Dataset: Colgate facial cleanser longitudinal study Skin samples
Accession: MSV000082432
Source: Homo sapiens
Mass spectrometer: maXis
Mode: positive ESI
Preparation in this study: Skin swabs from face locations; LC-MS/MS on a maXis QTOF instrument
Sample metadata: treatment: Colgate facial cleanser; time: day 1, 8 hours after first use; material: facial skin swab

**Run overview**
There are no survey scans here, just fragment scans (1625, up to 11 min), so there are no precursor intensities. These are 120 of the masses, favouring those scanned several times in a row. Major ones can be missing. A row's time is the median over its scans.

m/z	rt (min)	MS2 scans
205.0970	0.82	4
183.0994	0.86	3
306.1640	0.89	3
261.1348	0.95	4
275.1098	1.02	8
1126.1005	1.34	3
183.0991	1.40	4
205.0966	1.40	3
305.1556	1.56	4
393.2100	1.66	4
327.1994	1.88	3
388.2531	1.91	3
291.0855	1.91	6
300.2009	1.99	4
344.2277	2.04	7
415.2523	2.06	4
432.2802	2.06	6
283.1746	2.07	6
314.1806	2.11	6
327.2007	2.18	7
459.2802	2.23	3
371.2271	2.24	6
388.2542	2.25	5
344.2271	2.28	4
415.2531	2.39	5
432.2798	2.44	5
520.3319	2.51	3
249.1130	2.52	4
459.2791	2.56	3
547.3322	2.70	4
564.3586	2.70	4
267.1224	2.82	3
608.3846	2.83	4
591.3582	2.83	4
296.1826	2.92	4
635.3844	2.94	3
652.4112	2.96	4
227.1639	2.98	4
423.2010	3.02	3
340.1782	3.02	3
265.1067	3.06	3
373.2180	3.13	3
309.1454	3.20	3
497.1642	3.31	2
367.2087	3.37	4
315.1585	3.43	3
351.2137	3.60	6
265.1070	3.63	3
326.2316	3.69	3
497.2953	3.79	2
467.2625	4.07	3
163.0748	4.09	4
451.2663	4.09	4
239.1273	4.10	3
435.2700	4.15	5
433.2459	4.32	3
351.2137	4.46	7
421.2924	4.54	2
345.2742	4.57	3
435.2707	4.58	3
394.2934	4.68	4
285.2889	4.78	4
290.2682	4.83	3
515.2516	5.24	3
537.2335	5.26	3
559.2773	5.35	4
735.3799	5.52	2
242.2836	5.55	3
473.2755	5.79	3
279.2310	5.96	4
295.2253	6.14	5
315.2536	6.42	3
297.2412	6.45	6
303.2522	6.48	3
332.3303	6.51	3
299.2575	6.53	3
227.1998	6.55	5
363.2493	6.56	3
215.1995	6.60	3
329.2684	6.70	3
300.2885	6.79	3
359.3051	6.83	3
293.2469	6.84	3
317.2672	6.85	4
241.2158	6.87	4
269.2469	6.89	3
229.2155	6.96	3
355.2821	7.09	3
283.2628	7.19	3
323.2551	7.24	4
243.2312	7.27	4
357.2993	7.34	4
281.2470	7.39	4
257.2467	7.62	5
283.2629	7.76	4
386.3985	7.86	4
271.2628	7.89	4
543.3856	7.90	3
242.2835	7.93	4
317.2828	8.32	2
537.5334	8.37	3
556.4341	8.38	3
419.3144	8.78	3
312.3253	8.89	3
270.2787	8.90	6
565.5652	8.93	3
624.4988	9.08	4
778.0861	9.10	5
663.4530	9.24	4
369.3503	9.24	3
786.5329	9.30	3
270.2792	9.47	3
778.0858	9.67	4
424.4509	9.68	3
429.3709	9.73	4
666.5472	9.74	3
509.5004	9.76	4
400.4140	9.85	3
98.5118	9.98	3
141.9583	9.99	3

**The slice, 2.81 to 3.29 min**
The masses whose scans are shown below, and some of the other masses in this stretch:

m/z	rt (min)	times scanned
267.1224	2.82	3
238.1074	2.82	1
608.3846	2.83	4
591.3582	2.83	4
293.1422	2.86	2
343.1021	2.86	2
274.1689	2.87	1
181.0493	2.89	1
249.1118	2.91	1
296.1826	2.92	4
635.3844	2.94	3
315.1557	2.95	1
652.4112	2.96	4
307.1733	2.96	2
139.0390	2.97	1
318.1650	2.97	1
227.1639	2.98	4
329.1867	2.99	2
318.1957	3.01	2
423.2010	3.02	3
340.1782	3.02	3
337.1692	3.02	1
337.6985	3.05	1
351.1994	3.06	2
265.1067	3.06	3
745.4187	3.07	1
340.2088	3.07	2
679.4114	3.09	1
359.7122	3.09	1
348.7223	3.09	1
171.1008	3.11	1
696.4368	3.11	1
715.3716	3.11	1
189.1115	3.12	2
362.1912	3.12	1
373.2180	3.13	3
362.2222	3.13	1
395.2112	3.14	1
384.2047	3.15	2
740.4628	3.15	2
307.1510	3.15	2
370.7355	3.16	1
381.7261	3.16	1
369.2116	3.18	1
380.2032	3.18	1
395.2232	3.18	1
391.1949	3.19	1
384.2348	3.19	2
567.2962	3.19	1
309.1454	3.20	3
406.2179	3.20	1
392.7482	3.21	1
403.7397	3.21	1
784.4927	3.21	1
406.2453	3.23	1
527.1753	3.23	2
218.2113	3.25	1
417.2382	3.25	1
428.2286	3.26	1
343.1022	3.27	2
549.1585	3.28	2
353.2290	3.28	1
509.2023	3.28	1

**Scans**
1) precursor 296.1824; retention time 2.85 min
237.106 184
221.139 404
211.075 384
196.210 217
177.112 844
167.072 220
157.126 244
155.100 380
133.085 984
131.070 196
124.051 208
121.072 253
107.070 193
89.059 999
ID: Ion formula probably C16H26NO4+. This scan alone may not settle the call.

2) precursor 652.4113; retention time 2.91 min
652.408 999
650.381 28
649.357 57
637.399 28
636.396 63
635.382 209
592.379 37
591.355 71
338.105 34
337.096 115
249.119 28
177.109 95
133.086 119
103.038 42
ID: [M+NH4]+ of C28H58O15, probably HO-PEG14-OH, OCCOCCOCCOCCOCCOCCOCCOCCOCCOCCOCCOCCOCCOCCO. This scan alone may not settle the call.
Structure candidates for C28H58O15 [M+NH4]+, most likely first:
HO-PEG14-OH, OCCOCCOCCOCCOCCOCCOCCOCCOCCOCCOCCOCCOCCOCCO 0.78
not listed 0.22
Assigned peaks:
652.408: precursor
635.382: C28H59O15+ loss of NH3
591.355: C26H55O14+ loss of C2H7NO
338.105: C12H20NO10+
337.096: C9H21O13+
133.086: C6H13O3+
103.038: C4H7O3+

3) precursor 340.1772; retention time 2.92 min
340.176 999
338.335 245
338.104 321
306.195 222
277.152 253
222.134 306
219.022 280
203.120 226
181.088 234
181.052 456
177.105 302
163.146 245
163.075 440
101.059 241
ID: Ion formula probably C14H30NO6S+. This scan alone may not settle the call.
Assigned peaks:
340.176: precursor
222.134: C9H20NO5+
181.088: C7H17O3S+
181.052: C6H13O4S+
163.075: C10H11O2+
101.059: C5H9O2+

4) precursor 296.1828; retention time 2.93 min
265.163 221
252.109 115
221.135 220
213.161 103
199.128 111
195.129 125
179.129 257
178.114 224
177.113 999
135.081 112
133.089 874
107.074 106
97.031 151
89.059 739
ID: Ion formula probably C16H26NO4+. This scan alone may not settle the call.
Assigned peaks:
179.129: C8H19O4+
135.081: C9H11O+

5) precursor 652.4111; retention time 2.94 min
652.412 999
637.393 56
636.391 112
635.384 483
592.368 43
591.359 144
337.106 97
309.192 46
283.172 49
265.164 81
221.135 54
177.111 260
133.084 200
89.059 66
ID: [M+NH4]+ of C28H58O15, probably HO-PEG14-OH, OCCOCCOCCOCCOCCOCCOCCOCCOCCOCCOCCOCCOCCOCCO. Class: Organooxygen compounds.
Structure candidates for C28H58O15 [M+NH4]+, most likely first:
HO-PEG14-OH, OCCOCCOCCOCCOCCOCCOCCOCCOCCOCCOCCOCCOCCOCCO 0.79
not listed 0.21
Assigned peaks:
652.412: precursor
635.384: C28H59O15+ loss of NH3
591.359: C26H55O14+ loss of C2H7NO
309.192: C14H29O7+
265.164: C12H25O6+
177.111: C8H17O4+
89.059: C4H9O2+

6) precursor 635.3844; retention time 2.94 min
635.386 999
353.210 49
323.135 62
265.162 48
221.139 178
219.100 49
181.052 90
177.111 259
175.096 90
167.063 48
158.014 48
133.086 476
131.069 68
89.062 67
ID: Comes out with scan 2, and together they fit one molecule, C28H58O15, as [M+NH4]+ there and [M+H]+ here. [M+H]+ of C28H58O15, probably HO-PEG14-OH, OCCOCCOCCOCCOCCOCCOCCOCCOCCOCCOCCOCCOCCOCCO. Class: Organooxygen compounds.
Structure candidates for C28H58O15 [M+H]+, most likely first:
HO-PEG14-OH, OCCOCCOCCOCCOCCOCCOCCOCCOCCOCCOCCOCCOCCOCCO 0.83
not listed 0.17
Assigned peaks:
635.386: precursor
323.135: C13H23O9+
265.162: C12H25O6+
221.139: C10H21O5+
219.100: C13H15O3+
177.111: C8H17O4+
175.096: C8H15O4+
133.086: C6H13O3+
131.069: C6H11O3+

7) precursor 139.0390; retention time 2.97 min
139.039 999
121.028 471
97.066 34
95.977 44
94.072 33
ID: The ion is C7H7O3+. Possibly formed in the source.
Assigned peaks:
139.039: precursor
121.028: C7H5O2+ loss of H2O

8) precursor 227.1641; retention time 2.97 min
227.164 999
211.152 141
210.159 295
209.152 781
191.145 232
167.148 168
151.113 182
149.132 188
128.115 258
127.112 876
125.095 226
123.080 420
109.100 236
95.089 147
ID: Ion C13H23O3+, likely [M+H]+ of C13H22O3; structure open.
Structure candidates for C13H22O3 [M+H]+, most likely first:
6,6-dimethyl-2,5,10-undecanetrione, CC(=O)CCCC(C)(C)C(=O)CCC(C)=O 0.24
not listed 0.76
Assigned peaks:
227.164: precursor
209.152: C13H21O2+ loss of H2O
149.132: C11H17+ loss of C2H6O3
127.112: C8H15O+
125.095: C8H13O+
123.080: C8H11O+
109.100: C8H13+

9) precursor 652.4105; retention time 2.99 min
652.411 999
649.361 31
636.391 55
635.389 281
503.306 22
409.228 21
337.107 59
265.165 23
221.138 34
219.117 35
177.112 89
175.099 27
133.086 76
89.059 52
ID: [M+NH4]+ of C28H58O15; best candidate, uncertain: HO-PEG14-OH, OCCOCCOCCOCCOCCOCCOCCOCCOCCOCCOCCOCCOCCOCCO.
Structure candidates for C28H58O15 [M+NH4]+, most likely first:
HO-PEG14-OH, OCCOCCOCCOCCOCCOCCOCCOCCOCCOCCOCCOCCOCCOCCO 0.50
not listed 0.50
Assigned peaks:
635.389: C28H59O15+ loss of NH3
503.306: C22H47O12+
265.165: C12H25O6+
221.138: C10H21O5+
219.117: C17H15+
177.112: C8H17O4+
133.086: C6H13O3+
89.059: C4H9O2+

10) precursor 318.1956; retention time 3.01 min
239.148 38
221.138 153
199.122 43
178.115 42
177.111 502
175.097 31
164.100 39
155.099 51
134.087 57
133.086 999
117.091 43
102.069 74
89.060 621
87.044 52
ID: Fragments with one fitting formula: 89.060 C4H9O2+, 87.044 C4H7O2+. Possible markers: 89.060 (polyethylene glycol unit).

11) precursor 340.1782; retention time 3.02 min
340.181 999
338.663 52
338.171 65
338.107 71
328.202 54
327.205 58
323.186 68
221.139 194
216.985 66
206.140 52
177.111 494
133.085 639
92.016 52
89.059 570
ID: Ion formula probably C14H30NO6S+.
Assigned peaks:
340.181: precursor
221.139: C10H21O5+
177.111: C8H17O4+
133.085: C6H13O3+
92.016: C2H6NOS+
89.059: C4H9O2+

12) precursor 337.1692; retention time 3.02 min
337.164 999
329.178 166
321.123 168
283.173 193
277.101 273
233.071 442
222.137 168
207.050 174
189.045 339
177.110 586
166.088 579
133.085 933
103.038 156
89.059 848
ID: Fragments with one fitting formula: 103.038 C4H7O3+, 89.059 C4H9O2+. Possible markers: 89.059 (polyethylene glycol unit).

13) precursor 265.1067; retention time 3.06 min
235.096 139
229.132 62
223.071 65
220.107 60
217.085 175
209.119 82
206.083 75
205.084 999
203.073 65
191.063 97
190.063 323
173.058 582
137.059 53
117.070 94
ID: The ion is C14H17O5+.
Assigned peaks:
235.096: C13H15O4+ loss of CH2O
217.085: C13H13O3+ loss of CH4O2
205.084: C12H13O3+ loss of C2H4O2
137.059: C8H9O2+
117.070: C9H9+

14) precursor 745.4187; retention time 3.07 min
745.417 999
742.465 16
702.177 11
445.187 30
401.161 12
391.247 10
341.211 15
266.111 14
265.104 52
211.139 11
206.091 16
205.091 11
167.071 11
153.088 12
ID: Ion formula probably C32H66NaO17+. This ion alone may not settle the call.

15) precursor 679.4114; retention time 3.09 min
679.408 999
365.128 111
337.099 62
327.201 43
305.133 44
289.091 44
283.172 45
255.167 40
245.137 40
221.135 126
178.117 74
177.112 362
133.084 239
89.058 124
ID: [M+H]+ of C30H62O16, probably HO-PEG15-OH, OCCOCCOCCOCCOCCOCCOCCOCCOCCOCCOCCOCCOCCOCCOCCO. Class: Organooxygen compounds.
Structure candidates for C30H62O16 [M+H]+, most likely first:
HO-PEG15-OH, OCCOCCOCCOCCOCCOCCOCCOCCOCCOCCOCCOCCOCCOCCOCCO 0.83
not listed 0.17
Assigned peaks:
679.408: precursor
365.128: C11H25O13+
327.201: C14H31O8+
305.133: C24H17+
289.091: C12H17O8+
245.137: C12H21O5+
177.112: C8H17O4+
89.058: C4H9O2+

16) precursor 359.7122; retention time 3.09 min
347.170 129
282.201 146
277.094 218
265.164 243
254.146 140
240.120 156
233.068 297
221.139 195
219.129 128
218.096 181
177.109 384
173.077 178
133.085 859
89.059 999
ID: Fragments with one fitting formula: 89.059 C4H9O2+. Possible markers: 89.059 (polyethylene glycol unit).

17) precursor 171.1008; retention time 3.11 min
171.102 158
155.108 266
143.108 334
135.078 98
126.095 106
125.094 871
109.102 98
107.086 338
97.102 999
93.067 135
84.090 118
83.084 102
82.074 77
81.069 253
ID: The ion is C9H15O3+. This scan alone may not settle the call.

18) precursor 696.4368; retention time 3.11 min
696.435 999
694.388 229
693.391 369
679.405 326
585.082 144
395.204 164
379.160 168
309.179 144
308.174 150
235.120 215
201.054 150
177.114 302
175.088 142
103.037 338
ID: Appears at about the same time as scan 15, and together they fit one molecule, C30H62O16, as [M+H]+ there and [M+NH4]+ here. The ion is then C30H66NO16+.

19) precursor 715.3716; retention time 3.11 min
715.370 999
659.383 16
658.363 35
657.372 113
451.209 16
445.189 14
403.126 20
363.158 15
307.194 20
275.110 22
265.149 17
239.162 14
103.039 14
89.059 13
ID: Fragments with one fitting formula: 103.039 C4H7O3+, 89.059 C4H9O2+.

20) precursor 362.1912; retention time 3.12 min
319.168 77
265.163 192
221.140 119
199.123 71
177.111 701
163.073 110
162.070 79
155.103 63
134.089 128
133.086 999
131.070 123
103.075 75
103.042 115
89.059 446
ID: Formula candidates: C15H28N3O7+, score 0.13. Fragments with one fitting formula: 89.059 C4H9O2+. Possible markers: 89.059 (polyethylene glycol unit).

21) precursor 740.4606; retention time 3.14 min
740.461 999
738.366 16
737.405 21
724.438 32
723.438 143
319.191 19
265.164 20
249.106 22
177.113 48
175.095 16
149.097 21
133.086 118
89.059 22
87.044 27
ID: [M+NH4]+ of C32H66O17, probably HO-PEG16-OH, OCCOCCOCCOCCOCCOCCOCCOCCOCCOCCOCCOCCOCCOCCOCCOCCO.
Structure candidates for C32H66O17 [M+NH4]+, most likely first:
HO-PEG16-OH, OCCOCCOCCOCCOCCOCCOCCOCCOCCOCCOCCOCCOCCOCCOCCOCCO 0.83
not listed 0.17
Assigned peaks:
740.461: precursor
723.438: C32H67O17+ loss of NH3
319.191: C19H27O4+
265.164: C12H25O6+
177.113: C8H17O4+
175.095: C8H15O4+
149.097: C10H13O+
133.086: C6H13O3+
89.059: C4H9O2+
87.044: C4H7O2+

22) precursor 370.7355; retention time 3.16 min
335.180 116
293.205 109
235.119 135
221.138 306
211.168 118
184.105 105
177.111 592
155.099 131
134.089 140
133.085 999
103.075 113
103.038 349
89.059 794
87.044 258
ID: Fragments with one fitting formula: 103.038 C4H7O3+, 89.059 C4H9O2+, 87.044 C4H7O2+. Possible markers: 89.059 (polyethylene glycol unit).

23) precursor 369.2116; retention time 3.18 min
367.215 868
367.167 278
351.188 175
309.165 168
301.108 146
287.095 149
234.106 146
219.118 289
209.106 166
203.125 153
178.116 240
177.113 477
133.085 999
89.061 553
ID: Fragments with one fitting formula: 89.061 C4H9O2+. Possible markers: 89.061 (polyethylene glycol unit).

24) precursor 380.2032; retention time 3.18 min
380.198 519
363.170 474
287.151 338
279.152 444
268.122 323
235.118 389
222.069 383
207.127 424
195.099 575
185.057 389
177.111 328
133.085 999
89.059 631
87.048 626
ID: Fragments with one fitting formula: 89.059 C4H9O2+. Possible markers: 89.059 (polyethylene glycol unit).

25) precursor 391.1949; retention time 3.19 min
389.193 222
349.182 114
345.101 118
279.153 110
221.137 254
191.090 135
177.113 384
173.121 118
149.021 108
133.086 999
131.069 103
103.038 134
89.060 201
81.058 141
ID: Fragments with one fitting formula: 103.038 C4H7O3+, 89.060 C4H9O2+. Possible markers: 89.060 (polyethylene glycol unit).

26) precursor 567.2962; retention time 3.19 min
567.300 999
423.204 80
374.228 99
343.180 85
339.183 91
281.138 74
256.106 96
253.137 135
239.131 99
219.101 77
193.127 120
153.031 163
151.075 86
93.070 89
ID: Fragments with one fitting formula: 93.070 C7H9+.

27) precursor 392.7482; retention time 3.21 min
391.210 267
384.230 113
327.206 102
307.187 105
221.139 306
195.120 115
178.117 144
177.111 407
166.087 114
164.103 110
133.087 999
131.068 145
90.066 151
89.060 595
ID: Fragments with one fitting formula: 166.087 C9H12NO2+, 89.060 C4H9O2+. Possible markers: 89.060 (polyethylene glycol unit).

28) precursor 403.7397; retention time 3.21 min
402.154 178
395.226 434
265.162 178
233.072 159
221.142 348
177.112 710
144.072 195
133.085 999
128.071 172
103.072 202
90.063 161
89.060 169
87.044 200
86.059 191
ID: Fragments with one fitting formula: 89.060 C4H9O2+, 87.044 C4H7O2+, 86.059 C4H8NO+. Possible markers: 89.060 (polyethylene glycol unit).

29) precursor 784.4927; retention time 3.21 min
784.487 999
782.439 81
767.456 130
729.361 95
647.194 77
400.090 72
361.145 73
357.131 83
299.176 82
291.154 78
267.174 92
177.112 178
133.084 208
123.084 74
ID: Ion formula probably C34H74NO18+. This scan alone may not settle the call.

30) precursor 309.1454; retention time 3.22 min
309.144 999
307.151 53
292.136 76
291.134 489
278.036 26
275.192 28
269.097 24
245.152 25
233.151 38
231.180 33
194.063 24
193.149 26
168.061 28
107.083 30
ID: Ion C15H21N2O5+, likely [M+H]+ of C15H20N2O5; structure open. This scan alone may not settle the call.
Assigned peaks:
309.144: precursor
291.134: C15H19N2O4+ loss of H2O

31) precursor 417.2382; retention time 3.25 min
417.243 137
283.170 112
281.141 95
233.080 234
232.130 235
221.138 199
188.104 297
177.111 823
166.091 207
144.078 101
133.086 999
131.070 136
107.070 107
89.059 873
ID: Formula candidates: C23H33N2O5+, score 0.29. Fragments with one fitting formula: 107.070 C4H11O3+, 89.059 C4H9O2+. Possible markers: 89.059 (polyethylene glycol unit).

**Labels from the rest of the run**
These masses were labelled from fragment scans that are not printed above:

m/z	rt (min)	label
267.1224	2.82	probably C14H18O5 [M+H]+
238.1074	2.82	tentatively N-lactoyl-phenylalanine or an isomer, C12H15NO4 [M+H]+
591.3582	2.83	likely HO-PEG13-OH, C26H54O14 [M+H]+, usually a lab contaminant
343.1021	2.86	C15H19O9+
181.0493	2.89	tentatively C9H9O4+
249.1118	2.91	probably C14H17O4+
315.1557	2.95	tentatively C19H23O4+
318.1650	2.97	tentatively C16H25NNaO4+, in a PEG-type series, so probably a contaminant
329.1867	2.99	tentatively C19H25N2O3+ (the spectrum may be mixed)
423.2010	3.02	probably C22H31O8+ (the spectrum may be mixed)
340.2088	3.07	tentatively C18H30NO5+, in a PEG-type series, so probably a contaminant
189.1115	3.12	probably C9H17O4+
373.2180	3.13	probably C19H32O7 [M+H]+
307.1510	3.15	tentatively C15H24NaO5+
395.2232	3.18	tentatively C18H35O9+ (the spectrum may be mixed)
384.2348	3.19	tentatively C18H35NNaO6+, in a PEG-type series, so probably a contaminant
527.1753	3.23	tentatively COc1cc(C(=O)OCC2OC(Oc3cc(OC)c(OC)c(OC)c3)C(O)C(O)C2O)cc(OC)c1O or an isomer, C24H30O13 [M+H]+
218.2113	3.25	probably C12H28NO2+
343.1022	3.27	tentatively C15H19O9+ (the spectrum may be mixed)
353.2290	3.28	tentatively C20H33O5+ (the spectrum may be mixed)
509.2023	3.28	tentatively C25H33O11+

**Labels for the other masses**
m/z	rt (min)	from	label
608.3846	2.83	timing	probably [M+NH4]+ of the molecule that gives 591.3582 (likely HO-PEG13-OH), usually a lab contaminant
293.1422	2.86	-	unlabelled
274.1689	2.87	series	probably a PEG-type polymer or detergent, in a series with steps of C2H4O
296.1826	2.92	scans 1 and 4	tentatively C16H26NO4+, in a PEG-type series, so probably a contaminant
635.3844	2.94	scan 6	likely HO-PEG14-OH, C28H58O15 [M+H]+, usually a lab contaminant
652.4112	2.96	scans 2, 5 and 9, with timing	probably [M+NH4]+ of the molecule that gives 635.3844 (likely HO-PEG14-OH), usually a lab contaminant
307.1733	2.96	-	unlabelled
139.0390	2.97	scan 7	C7H7O3+
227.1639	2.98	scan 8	probably C13H22O3 [M+H]+
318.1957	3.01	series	probably a PEG-type polymer or detergent, in a series with steps of C2H4O
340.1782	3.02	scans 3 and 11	tentatively C14H30NO6S+, in a PEG-type series, so probably a contaminant
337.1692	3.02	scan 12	unlabelled
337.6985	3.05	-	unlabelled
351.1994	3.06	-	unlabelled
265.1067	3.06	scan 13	C14H17O5+
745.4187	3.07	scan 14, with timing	probably [M+Na]+ of the molecule that gives 740.4628 (likely HO-PEG16-OH), usually a lab contaminant
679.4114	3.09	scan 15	likely HO-PEG15-OH, C30H62O16 [M+H]+, usually a lab contaminant
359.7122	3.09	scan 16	unlabelled
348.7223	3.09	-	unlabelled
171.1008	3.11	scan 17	probably C9H15O3+
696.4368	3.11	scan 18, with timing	probably [M+NH4]+ of the molecule that gives 679.4114 (likely HO-PEG15-OH), usually a lab contaminant
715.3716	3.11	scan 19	unlabelled
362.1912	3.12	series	probably a PEG-type polymer or detergent, in a series with steps of C2H4O
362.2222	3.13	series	probably a PEG-type polymer or detergent, in a series with steps of C2H4O
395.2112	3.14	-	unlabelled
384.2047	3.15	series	probably a PEG-type polymer or detergent, in a series with steps of C2H4O
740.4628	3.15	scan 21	likely HO-PEG16-OH, C32H66O17 [M+NH4]+, usually a lab contaminant
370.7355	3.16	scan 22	unlabelled
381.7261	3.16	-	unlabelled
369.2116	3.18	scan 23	unlabelled
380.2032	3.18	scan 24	unlabelled
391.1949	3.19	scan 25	unlabelled
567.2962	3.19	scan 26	unlabelled
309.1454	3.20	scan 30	probably C15H20N2O5 [M+H]+
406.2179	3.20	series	probably a PEG-type polymer or detergent, in a series with steps of C2H4O
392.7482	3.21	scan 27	unlabelled
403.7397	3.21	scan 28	unlabelled
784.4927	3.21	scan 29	tentatively C34H74NO18+, in a PEG-type series, so probably a contaminant
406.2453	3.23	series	probably a PEG-type polymer or detergent, in a series with steps of C2H4O
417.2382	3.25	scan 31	unlabelled
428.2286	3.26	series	probably a PEG-type polymer or detergent, in a series with steps of C2H4O
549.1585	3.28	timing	probably [M+Na]+ of the molecule that gives 527.1753 (C24H30O13)

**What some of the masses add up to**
- At 2.83 min, 2 masses probably come from one molecule, likely HO-PEG13-OH (C26H54O14), usually a lab contaminant: 591.3582 [M+H]+ and 608.3846 [M+NH4]+.
- At 2.94 min, 2 masses probably come from one molecule, likely HO-PEG14-OH (C28H58O15), usually a lab contaminant: 635.3844 [M+H]+ and 652.4112 [M+NH4]+.
- At 3.09 min, 2 masses probably come from one molecule, likely HO-PEG15-OH (C30H62O16), usually a lab contaminant: 679.4114 [M+H]+ and 696.4368 [M+NH4]+.
- At 3.15 min, 2 masses probably come from one molecule, likely HO-PEG16-OH (C32H66O17), usually a lab contaminant: 740.4628 [M+NH4]+ and 745.4187 [M+Na]+.
- At 3.23 min, 2 masses probably come from one molecule, tentatively COc1cc(C(=O)OCC2OC(Oc3cc(OC)c(OC)c(OC)c3)C(O)C(O)C2O)cc(OC)c1O or an isomer (C24H30O13): 527.1753 [M+H]+ and 549.1585 [M+Na]+.